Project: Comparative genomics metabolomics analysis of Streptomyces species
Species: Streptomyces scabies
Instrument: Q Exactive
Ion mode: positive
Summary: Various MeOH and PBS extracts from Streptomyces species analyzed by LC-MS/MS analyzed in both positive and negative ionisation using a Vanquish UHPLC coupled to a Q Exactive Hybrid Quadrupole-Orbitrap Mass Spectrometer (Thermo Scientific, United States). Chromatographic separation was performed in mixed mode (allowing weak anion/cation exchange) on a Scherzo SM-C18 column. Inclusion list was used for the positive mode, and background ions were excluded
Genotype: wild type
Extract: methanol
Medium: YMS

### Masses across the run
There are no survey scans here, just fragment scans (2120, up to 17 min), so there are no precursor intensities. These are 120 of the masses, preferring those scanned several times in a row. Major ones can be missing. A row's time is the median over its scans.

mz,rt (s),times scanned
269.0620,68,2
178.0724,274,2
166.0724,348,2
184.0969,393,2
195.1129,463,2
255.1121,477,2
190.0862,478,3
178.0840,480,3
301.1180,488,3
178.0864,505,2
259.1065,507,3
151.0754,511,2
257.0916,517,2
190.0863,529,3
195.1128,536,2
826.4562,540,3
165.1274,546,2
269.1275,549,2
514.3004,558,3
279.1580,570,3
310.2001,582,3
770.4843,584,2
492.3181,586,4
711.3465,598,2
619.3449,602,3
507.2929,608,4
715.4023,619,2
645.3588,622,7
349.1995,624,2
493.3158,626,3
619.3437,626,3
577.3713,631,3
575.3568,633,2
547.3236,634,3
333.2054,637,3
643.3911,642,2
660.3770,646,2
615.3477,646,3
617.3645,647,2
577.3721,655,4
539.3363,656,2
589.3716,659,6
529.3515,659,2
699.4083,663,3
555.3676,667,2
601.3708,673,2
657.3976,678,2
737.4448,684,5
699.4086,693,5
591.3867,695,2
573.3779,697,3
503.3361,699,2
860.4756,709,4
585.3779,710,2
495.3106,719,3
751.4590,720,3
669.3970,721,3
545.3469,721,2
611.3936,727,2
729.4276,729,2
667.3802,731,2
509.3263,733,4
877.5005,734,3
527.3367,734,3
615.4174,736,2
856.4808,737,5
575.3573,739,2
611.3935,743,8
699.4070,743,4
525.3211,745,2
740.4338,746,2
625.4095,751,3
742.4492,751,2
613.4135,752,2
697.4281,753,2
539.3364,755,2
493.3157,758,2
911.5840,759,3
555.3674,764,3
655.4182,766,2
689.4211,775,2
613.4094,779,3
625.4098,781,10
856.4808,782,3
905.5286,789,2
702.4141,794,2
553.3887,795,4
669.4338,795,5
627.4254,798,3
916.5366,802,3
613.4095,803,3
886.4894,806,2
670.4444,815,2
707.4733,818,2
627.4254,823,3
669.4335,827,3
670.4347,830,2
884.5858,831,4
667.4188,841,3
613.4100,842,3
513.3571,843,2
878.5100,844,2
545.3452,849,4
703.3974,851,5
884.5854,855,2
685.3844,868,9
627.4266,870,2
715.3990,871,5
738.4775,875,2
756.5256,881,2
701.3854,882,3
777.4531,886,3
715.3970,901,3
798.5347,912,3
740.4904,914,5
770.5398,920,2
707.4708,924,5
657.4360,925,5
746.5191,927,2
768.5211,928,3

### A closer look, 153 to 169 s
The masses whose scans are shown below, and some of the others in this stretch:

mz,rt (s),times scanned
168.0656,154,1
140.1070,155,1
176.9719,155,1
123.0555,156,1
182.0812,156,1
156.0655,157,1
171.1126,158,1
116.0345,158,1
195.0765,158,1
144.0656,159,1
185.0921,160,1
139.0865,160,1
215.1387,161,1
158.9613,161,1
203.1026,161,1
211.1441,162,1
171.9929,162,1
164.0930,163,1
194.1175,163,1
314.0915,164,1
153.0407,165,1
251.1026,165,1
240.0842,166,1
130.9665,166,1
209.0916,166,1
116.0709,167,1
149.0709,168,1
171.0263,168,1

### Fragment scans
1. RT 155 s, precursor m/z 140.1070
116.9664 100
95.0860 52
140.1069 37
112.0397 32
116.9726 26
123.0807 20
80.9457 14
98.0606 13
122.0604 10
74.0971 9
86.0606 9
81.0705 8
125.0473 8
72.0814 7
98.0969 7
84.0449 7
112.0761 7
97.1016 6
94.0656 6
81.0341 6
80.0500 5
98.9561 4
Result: Ion formula C8H14NO+; adduct and structure open.

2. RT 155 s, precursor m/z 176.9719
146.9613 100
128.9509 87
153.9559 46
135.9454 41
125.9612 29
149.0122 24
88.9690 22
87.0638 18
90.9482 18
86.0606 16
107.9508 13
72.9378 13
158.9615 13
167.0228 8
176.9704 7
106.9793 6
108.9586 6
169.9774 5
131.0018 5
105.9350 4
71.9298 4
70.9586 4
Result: Likely inorganic or metal-containing ion.

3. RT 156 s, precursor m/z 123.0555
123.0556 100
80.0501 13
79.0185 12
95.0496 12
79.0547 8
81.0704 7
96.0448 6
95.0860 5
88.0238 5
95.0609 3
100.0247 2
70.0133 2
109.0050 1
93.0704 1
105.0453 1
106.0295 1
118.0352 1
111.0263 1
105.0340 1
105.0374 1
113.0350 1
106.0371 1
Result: Likely Nicotinamide, NC(=O)c1cccnc1 (C6H6N2O, [M+H]+).

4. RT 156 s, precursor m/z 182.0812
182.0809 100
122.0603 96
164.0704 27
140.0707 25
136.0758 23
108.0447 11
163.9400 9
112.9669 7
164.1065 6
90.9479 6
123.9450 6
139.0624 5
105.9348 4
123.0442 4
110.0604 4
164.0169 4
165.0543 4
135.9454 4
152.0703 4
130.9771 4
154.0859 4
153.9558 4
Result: Likely formula C9H11NO3 ([M+H]+, ion C9H12NO3+).
Peak assignments: 182.0809 precursor; 165.0543 C9H9O3+ loss of NH3; 164.0704 C9H10NO2+ loss of H2O; 152.0703 C8H10NO2+ loss of CH2O; 140.0707 C7H10NO2+ loss of C2H2O; 136.0758 C8H10NO+ loss of CH2O2; 123.0442 C7H7O2+ loss of C2H5NO; 122.0603 C7H8NO+ loss of C2H4O2; 110.0604 C6H8NO+ loss of C3H4O2; 108.0447 C6H6NO+ loss of C3H6O2

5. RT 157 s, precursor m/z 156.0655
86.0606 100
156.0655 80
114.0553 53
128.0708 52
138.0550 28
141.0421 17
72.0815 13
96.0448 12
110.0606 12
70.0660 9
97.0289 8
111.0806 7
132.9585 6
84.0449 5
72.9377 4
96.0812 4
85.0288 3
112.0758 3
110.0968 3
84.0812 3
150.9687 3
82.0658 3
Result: Ion formula C7H10NO3+; adduct and structure open.
Peak assignments: 156.0655 precursor; 141.0421 C6H7NO3+•; 138.0550 C7H8NO2+ loss of H2O; 128.0708 C6H10NO2+ loss of CO; 114.0553 C5H8NO2+ loss of C2H2O; 110.0606 C6H8NO+ loss of CH2O2; 97.0289 C5H5O2+ loss of C2H5NO; 96.0448 C5H6NO+ loss of C2H4O2; 86.0606 C4H8NO+ loss of C3H2O2; 84.0449 C4H6NO+ loss of C3H4O2; 72.0815 C4H10N+ loss of C3O3; 70.0660 C4H8N+ loss of C3H2O3

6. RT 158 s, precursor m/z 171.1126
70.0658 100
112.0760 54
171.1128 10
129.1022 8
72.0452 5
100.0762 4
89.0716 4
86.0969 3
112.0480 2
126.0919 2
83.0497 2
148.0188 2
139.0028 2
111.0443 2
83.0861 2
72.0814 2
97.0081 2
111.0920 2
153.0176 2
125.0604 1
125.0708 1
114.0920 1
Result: Likely formula C8H14N2O2 ([M+H]+, ion C8H15N2O2+).
Peak assignments: 171.1128 precursor; 129.1022 C6H13N2O+ loss of C2H2O; 112.0760 C6H10NO+ loss of C2H5NO; 100.0762 C5H10NO+ loss of C3H5NO; 89.0716 C3H9N2O+ loss of C5H6O; 72.0452 C3H6NO+ loss of C5H9NO; 70.0658 C4H8N+

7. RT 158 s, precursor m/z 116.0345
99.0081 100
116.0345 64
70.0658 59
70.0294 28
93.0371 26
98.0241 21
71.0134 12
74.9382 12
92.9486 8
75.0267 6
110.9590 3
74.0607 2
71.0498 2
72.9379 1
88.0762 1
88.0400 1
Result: Likely formula C4H5NO3 ([M+H]+, ion C4H6NO3+).
Peak assignments: 116.0345 precursor; 99.0081 C4H3O3+ loss of NH3; 98.0241 C4H4NO2+ loss of H2O; 71.0134 C3H3O2+ loss of CH3NO; 70.0294 C3H4NO+ loss of CH2O2
Chance of each structure for C4H5NO3 [M+H]+: Maleamic acid, NC(=O)C=CC(=O)O: 35%; 1H-pyrrole-2,3,5-triol, Oc1cc(O)c(O)[nH]1: 4%; 4-hydroxy-2-oxobut-3-enamide, NC(=O)C(=O)C=CO: 4%; none of these: 57%

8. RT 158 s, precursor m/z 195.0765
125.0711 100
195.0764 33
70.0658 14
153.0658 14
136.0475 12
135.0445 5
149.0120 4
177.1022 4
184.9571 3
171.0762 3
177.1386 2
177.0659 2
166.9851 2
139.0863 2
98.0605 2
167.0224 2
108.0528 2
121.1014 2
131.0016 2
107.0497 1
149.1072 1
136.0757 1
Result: Ion formula C9H11N2O3+; adduct and structure open.
Peak assignments: 195.0764 precursor; 153.0658 C7H9N2O2+ loss of C2H2O; 135.0445 C8H7O2+ loss of CH4N2O; 125.0711 C6H9N2O+ loss of C3H2O2; 70.0658 C4H8N+
Chance of each structure for C9H12N2O4 [M+H-H2O]+: O=C(O)CC1NC(=O)C2CCCN2C1=O: 37%; none of these: 63%

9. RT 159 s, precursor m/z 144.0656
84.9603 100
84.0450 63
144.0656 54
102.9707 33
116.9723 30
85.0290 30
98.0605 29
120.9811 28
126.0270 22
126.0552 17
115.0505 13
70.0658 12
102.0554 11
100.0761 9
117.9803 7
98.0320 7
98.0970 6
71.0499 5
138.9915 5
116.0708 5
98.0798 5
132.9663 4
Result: Ion formula C6H10NO3+; adduct and structure open. A better scan would help confirm this.

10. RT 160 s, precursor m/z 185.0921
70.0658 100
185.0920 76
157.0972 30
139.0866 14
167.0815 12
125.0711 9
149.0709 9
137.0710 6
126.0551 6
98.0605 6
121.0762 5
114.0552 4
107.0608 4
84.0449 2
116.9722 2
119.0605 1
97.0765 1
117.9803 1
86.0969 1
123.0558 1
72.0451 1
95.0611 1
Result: Likely formula C8H12N2O3 ([M+H]+, ion C8H13N2O3+).
Peak assignments: 185.0920 precursor; 167.0815 C8H11N2O2+ loss of H2O; 157.0972 C7H13N2O2+ loss of CO; 149.0709 C8H9N2O+ loss of 2 H2O; 139.0866 C7H11N2O+ loss of CH2O2; 137.0710 C7H9N2O+ loss of CH4O2; 126.0551 C6H8NO2+ loss of C2H5NO; 125.0711 C6H9N2O+ loss of C2H4O2; 121.0762 C7H9N2+ loss of CH2O2 + H2O; 114.0552 C5H8NO2+ loss of C3H5NO; 107.0608 C6H7N2+ loss of C2H6O3; 98.0605 C5H8NO+ loss of C3H5NO2; 70.0658 C4H8N+
Chance of each structure for C8H12N2O3 [M+H]+: O=C1NC(CO)C(=O)N2CCCC12: 17%; none of these: 83%

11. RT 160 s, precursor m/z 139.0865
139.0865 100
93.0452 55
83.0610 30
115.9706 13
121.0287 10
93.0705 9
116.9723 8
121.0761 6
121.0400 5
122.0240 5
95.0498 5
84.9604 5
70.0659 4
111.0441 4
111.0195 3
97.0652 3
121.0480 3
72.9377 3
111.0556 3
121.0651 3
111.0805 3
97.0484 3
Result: Ion formula C7H11N2O+; adduct and structure open.
Peak assignments: 139.0865 precursor; 121.0761 C7H9N2+ loss of H2O; 111.0556 C5H7N2O+ loss of C2H4; 97.0652 C6H9O+ loss of CH2N2; 93.0452 C5H5N2+ loss of C2H6O; 83.0610 C4H7N2+ loss of C3H4O; 70.0659 C4H8N+ loss of C3H3NO

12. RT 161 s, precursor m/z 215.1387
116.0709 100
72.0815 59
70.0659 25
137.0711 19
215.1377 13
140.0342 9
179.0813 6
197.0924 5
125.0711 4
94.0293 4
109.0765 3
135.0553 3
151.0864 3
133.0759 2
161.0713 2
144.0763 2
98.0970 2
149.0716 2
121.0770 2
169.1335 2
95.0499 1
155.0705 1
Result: Likely formula C10H18N2O3 ([M+H]+, ion C10H19N2O3+). Likely class: Carboxylic acids and derivatives.
Peak assignments: 215.1377 precursor; 137.0711 C7H9N2O+; 125.0711 C6H9N2O+ loss of C4H10O2; 116.0709 C5H10NO2+ loss of C5H9NO; 94.0293 C5H4NO+; 72.0815 C4H10N+; 70.0659 C4H8N+

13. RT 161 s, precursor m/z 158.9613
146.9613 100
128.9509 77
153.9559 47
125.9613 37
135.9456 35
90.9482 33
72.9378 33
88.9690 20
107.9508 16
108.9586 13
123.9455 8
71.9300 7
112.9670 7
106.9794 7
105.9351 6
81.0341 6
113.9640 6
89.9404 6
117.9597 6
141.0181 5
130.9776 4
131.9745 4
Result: Likely inorganic or metal-containing ion.

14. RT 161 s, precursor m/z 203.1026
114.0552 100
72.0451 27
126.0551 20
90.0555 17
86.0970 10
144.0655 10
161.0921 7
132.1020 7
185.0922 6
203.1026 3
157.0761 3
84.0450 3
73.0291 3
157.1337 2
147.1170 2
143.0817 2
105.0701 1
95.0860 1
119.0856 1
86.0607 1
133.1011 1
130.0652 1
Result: Likely formula C8H14N2O4 ([M+H]+, ion C8H15N2O4+). Likely class: Carboxylic acids and derivatives.
Peak assignments: 203.1026 precursor; 185.0922 C8H13N2O3+ loss of H2O; 161.0921 C6H13N2O3+ loss of C2H2O; 144.0655 C6H10NO3+ loss of C2H5NO; 132.1020 C6H14NO2+ loss of C2HNO2; 126.0551 C6H8NO2+ loss of C2H7NO2; 114.0552 C5H8NO2+ loss of C3H7NO2; 90.0555 C3H8NO2+; 86.0970 C5H12N+; 72.0451 C3H6NO+
Chance of each structure for C8H14N2O4 [M+H]+: 3-(3-acetamidopropanoylamino)propanoic acid, CC(=O)NCCC(=O)NCCC(=O)O: 48%; none of these: 52%

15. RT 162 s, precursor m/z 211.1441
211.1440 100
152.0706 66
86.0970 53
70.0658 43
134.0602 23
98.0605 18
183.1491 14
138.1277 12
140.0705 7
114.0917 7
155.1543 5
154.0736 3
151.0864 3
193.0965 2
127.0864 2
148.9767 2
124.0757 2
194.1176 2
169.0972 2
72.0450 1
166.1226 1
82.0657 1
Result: Tentatively Cyclo(proline-leucine), CC(C)CC1NC(=O)C2CCCN2C1=O or a related isomer (C11H18N2O2, [M+H]+). Likely class: Carboxylic acids and derivatives.
Peak assignments: 211.1440 precursor; 183.1491 C10H19N2O+ loss of CO; 155.1543 C9H19N2+ loss of C2O2; 152.0706 C8H10NO2+ loss of C3H9N; 151.0864 C8H11N2O+ loss of C3H8O; 140.0705 C7H10NO2+ loss of C4H9N; 138.1277 C9H16N+ loss of C2H3NO2; 134.0602 C8H8NO+; 114.0917 C6H12NO+ loss of C5H7NO; 98.0605 C5H8NO+; 86.0970 C5H12N+; 70.0658 C4H8N+
Chance of each structure for C11H18N2O2 [M+H]+: Cyclo(proline-leucine), CC(C)CC1NC(=O)C2CCCN2C1=O: 36%; none of these: 64%

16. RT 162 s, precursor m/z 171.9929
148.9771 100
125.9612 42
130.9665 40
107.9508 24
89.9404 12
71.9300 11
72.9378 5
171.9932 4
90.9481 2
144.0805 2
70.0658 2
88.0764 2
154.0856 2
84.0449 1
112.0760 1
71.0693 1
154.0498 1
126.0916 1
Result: Likely inorganic or metal-containing ion.

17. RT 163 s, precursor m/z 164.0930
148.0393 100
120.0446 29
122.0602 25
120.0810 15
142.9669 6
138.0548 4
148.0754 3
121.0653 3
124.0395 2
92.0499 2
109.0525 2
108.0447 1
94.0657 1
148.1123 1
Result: Ion formula C7H10N5+; adduct and structure open. A better scan would help confirm this. Some main peaks are unassigned, so the spectrum may be mixed.

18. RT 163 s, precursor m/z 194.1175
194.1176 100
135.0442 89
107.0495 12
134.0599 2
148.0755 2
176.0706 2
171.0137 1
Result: Tentatively (4-carboxyphenyl)methyl-trimethylazanium, C[N+](C)(C)Cc1ccc(C(=O)O)cc1 or a related isomer (C11H16NO2, [M]+).
Peak assignments: 194.1176 precursor; 135.0442 C8H7O2+ loss of C3H9N; 107.0495 C7H7O+ loss of C4H9NO
Chance of each structure for C11H16NO2 [M]+: (4-carboxyphenyl)methyl-trimethylazanium, C[N+](C)(C)Cc1ccc(C(=O)O)cc1: 34%; (3-carboxyphenyl)methyl-trimethylazanium, C[N+](C)(C)Cc1cccc(C(=O)O)c1: 6%; none of these: 60%

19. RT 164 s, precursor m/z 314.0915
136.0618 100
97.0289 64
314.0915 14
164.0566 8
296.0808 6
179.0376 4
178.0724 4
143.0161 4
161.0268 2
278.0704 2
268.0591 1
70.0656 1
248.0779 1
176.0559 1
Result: [M+H]+, C11H15N5O4S, CS(=O)CC1OC(n2cnc3c(N)ncnc32)C(O)C1O, 5'-Deoxy-5'-(methylsulfinyl)adenosine [level 2]. Belongs to Nucleosides, nucleotides, and analogues / 5'-deoxyribonucleosides.
Peak assignments: 314.0915 precursor; 178.0724 C7H8N5O+; 164.0566 C6H6N5O+; 143.0161 C6H7O2S+; 136.0618 C5H6N5+ protonated adenine; 97.0289 C5H5O2+; 70.0656 C4H8N+

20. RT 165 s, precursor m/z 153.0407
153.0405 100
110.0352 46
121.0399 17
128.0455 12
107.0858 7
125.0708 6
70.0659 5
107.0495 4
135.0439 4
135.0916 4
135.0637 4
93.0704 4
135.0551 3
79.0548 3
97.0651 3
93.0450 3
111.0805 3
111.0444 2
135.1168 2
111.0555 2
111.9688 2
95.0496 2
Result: Likely formula C5H4N4O2 ([M+H]+, ion C5H5N4O2+).
Peak assignments: 153.0405 precursor; 110.0352 C4H4N3O+ loss of HNCO
Chance of each structure for C5H4N4O2 [M+H]+: Oxypurinol, O=c1nc2[nH][nH]cc-2c(=O)[nH]1: 25%; 7-hydroxy-1H-pyrazolo[5,4-d]pyrimidin-4-one, O=c1ncn(O)c2[nH]ncc12: 3%; none of these: 72%

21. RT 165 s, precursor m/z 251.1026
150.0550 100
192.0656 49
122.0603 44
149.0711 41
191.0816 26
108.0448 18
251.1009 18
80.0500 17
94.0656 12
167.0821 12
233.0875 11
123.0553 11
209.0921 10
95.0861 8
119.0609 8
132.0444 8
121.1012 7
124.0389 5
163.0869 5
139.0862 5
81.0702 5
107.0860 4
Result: Likely formula C12H14N2O4 ([M+H]+, ion C12H15N2O4+).
Peak assignments: 251.1009 precursor; 209.0921 C10H13N2O3+ loss of C2H2O; 192.0656 C10H10NO3+ loss of C2H5NO; 191.0816 C10H11N2O2+ loss of C2H4O2; 167.0821 C8H11N2O2+ loss of C4H4O2; 163.0869 C9H11N2O+ loss of C3H4O3; 150.0550 C8H8NO2+; 149.0711 C8H9N2O+; 139.0862 C7H11N2O+; 132.0444 C8H6NO+; 124.0389 C6H6NO2+; 123.0553 C6H7N2O+; 122.0603 C7H8NO+; 121.1012 C9H13+; 119.0609 C7H7N2+; 108.0448 C6H6NO+; 107.0860 C8H11+; 95.0861 C7H11+; 94.0656 C6H8N+; 81.0702 C6H9+; 80.0500 C5H6N+

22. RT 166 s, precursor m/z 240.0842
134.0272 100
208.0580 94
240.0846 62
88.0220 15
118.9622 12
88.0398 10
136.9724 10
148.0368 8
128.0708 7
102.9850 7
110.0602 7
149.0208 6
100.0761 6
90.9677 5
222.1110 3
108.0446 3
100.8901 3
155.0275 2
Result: Best ion formula, uncertain: C9H15NNaO5+. Another ion of the same compound would help confirm this.

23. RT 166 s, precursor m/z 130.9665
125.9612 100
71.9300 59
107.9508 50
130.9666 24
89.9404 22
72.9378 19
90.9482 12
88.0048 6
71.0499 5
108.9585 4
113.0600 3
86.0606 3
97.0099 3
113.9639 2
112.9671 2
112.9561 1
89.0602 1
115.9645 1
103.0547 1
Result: Likely inorganic or metal-containing ion.

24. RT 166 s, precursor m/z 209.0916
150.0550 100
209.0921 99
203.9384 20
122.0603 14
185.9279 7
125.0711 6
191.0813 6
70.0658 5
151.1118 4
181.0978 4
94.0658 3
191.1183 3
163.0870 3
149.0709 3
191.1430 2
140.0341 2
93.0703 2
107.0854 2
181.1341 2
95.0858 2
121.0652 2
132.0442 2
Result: Likely formula C10H12N2O3 ([M+H]+, ion C10H13N2O3+).
Peak assignments: 209.0921 precursor; 191.0813 C10H11N2O2+ loss of H2O; 181.0978 C9H13N2O2+ loss of CO; 150.0550 C8H8NO2+ loss of C2H5NO; 125.0711 C6H9N2O+ loss of C4H4O2; 122.0603 C7H8NO+ loss of C3H5NO2; 70.0658 C4H8N+

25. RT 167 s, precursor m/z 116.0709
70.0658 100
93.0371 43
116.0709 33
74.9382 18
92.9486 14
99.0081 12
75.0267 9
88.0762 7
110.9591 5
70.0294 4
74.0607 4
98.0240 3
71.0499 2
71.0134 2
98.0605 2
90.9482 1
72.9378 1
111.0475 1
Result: Likely Proline, O=C(O)C1CCCN1 (C5H9NO2, [M+H]+).
Peak assignments: 116.0709 precursor; 88.0762 C4H10NO+ loss of CO; 70.0658 C4H8N+ pyrrolinium (proline/pyrrolidine immonium); 70.0294 C3H4NO+ loss of C2H6O
Chance of each structure for C5H9NO2 [M+H]+: Proline, O=C(O)C1CCCN1: 80%; none of these: 20%

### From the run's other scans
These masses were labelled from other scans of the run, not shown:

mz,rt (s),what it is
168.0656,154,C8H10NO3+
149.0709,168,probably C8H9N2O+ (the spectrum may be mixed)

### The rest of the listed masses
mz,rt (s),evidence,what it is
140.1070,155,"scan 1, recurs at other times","probably C8H14NO+ (perhaps background, or a peak's tail)"
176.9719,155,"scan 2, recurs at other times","probably an inorganic or metal-containing ion (perhaps background, or a peak's tail)"
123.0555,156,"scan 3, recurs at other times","likely Nicotinamide, C6H6N2O [M+H]+ (perhaps background, or a peak's tail)"
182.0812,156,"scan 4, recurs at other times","probably C9H11NO3 [M+H]+ (perhaps background, or a peak's tail)"
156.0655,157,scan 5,C7H10NO3+
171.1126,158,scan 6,probably C8H14N2O2 [M+H]+
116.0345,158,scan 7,probably C4H5NO3 [M+H]+
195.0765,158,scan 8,C9H11N2O3+
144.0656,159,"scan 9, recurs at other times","probably C6H10NO3+ (perhaps background, or a peak's tail)"
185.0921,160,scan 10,probably C8H12N2O3 [M+H]+
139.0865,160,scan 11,C7H11N2O+
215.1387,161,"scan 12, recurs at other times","probably C10H18N2O3 [M+H]+ (perhaps background, or a peak's tail)"
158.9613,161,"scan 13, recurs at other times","probably an inorganic or metal-containing ion (perhaps background, or a peak's tail)"
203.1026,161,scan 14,probably C8H14N2O4 [M+H]+
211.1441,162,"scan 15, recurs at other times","tentatively Cyclo(proline-leucine) or an isomer, C11H18N2O2 [M+H]+ (perhaps background, or a peak's tail)"
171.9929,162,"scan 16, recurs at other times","probably an inorganic or metal-containing ion (perhaps background, or a peak's tail)"
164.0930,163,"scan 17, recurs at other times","probably C7H10N5+ (the spectrum may be mixed) (perhaps background, or a peak's tail)"
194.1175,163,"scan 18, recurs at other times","tentatively (4-carboxyphenyl)methyl-trimethylazanium or an isomer, C11H16NO2 [M]+, usually a lab contaminant (perhaps background, or a peak's tail)"
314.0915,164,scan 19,"putatively 5'-Deoxy-5'-(methylsulfinyl)adenosine, C11H15N5O4S [M+H]+"
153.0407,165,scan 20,probably C5H4N4O2 [M+H]+
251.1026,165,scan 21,probably C12H14N2O4 [M+H]+
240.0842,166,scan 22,tentatively C9H15NNaO5+
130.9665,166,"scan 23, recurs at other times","probably an inorganic or metal-containing ion (perhaps background, or a peak's tail)"
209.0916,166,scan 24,probably C10H12N2O3 [M+H]+
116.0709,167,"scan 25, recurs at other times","likely Proline, C5H9NO2 [M+H]+ (perhaps background, or a peak's tail)"
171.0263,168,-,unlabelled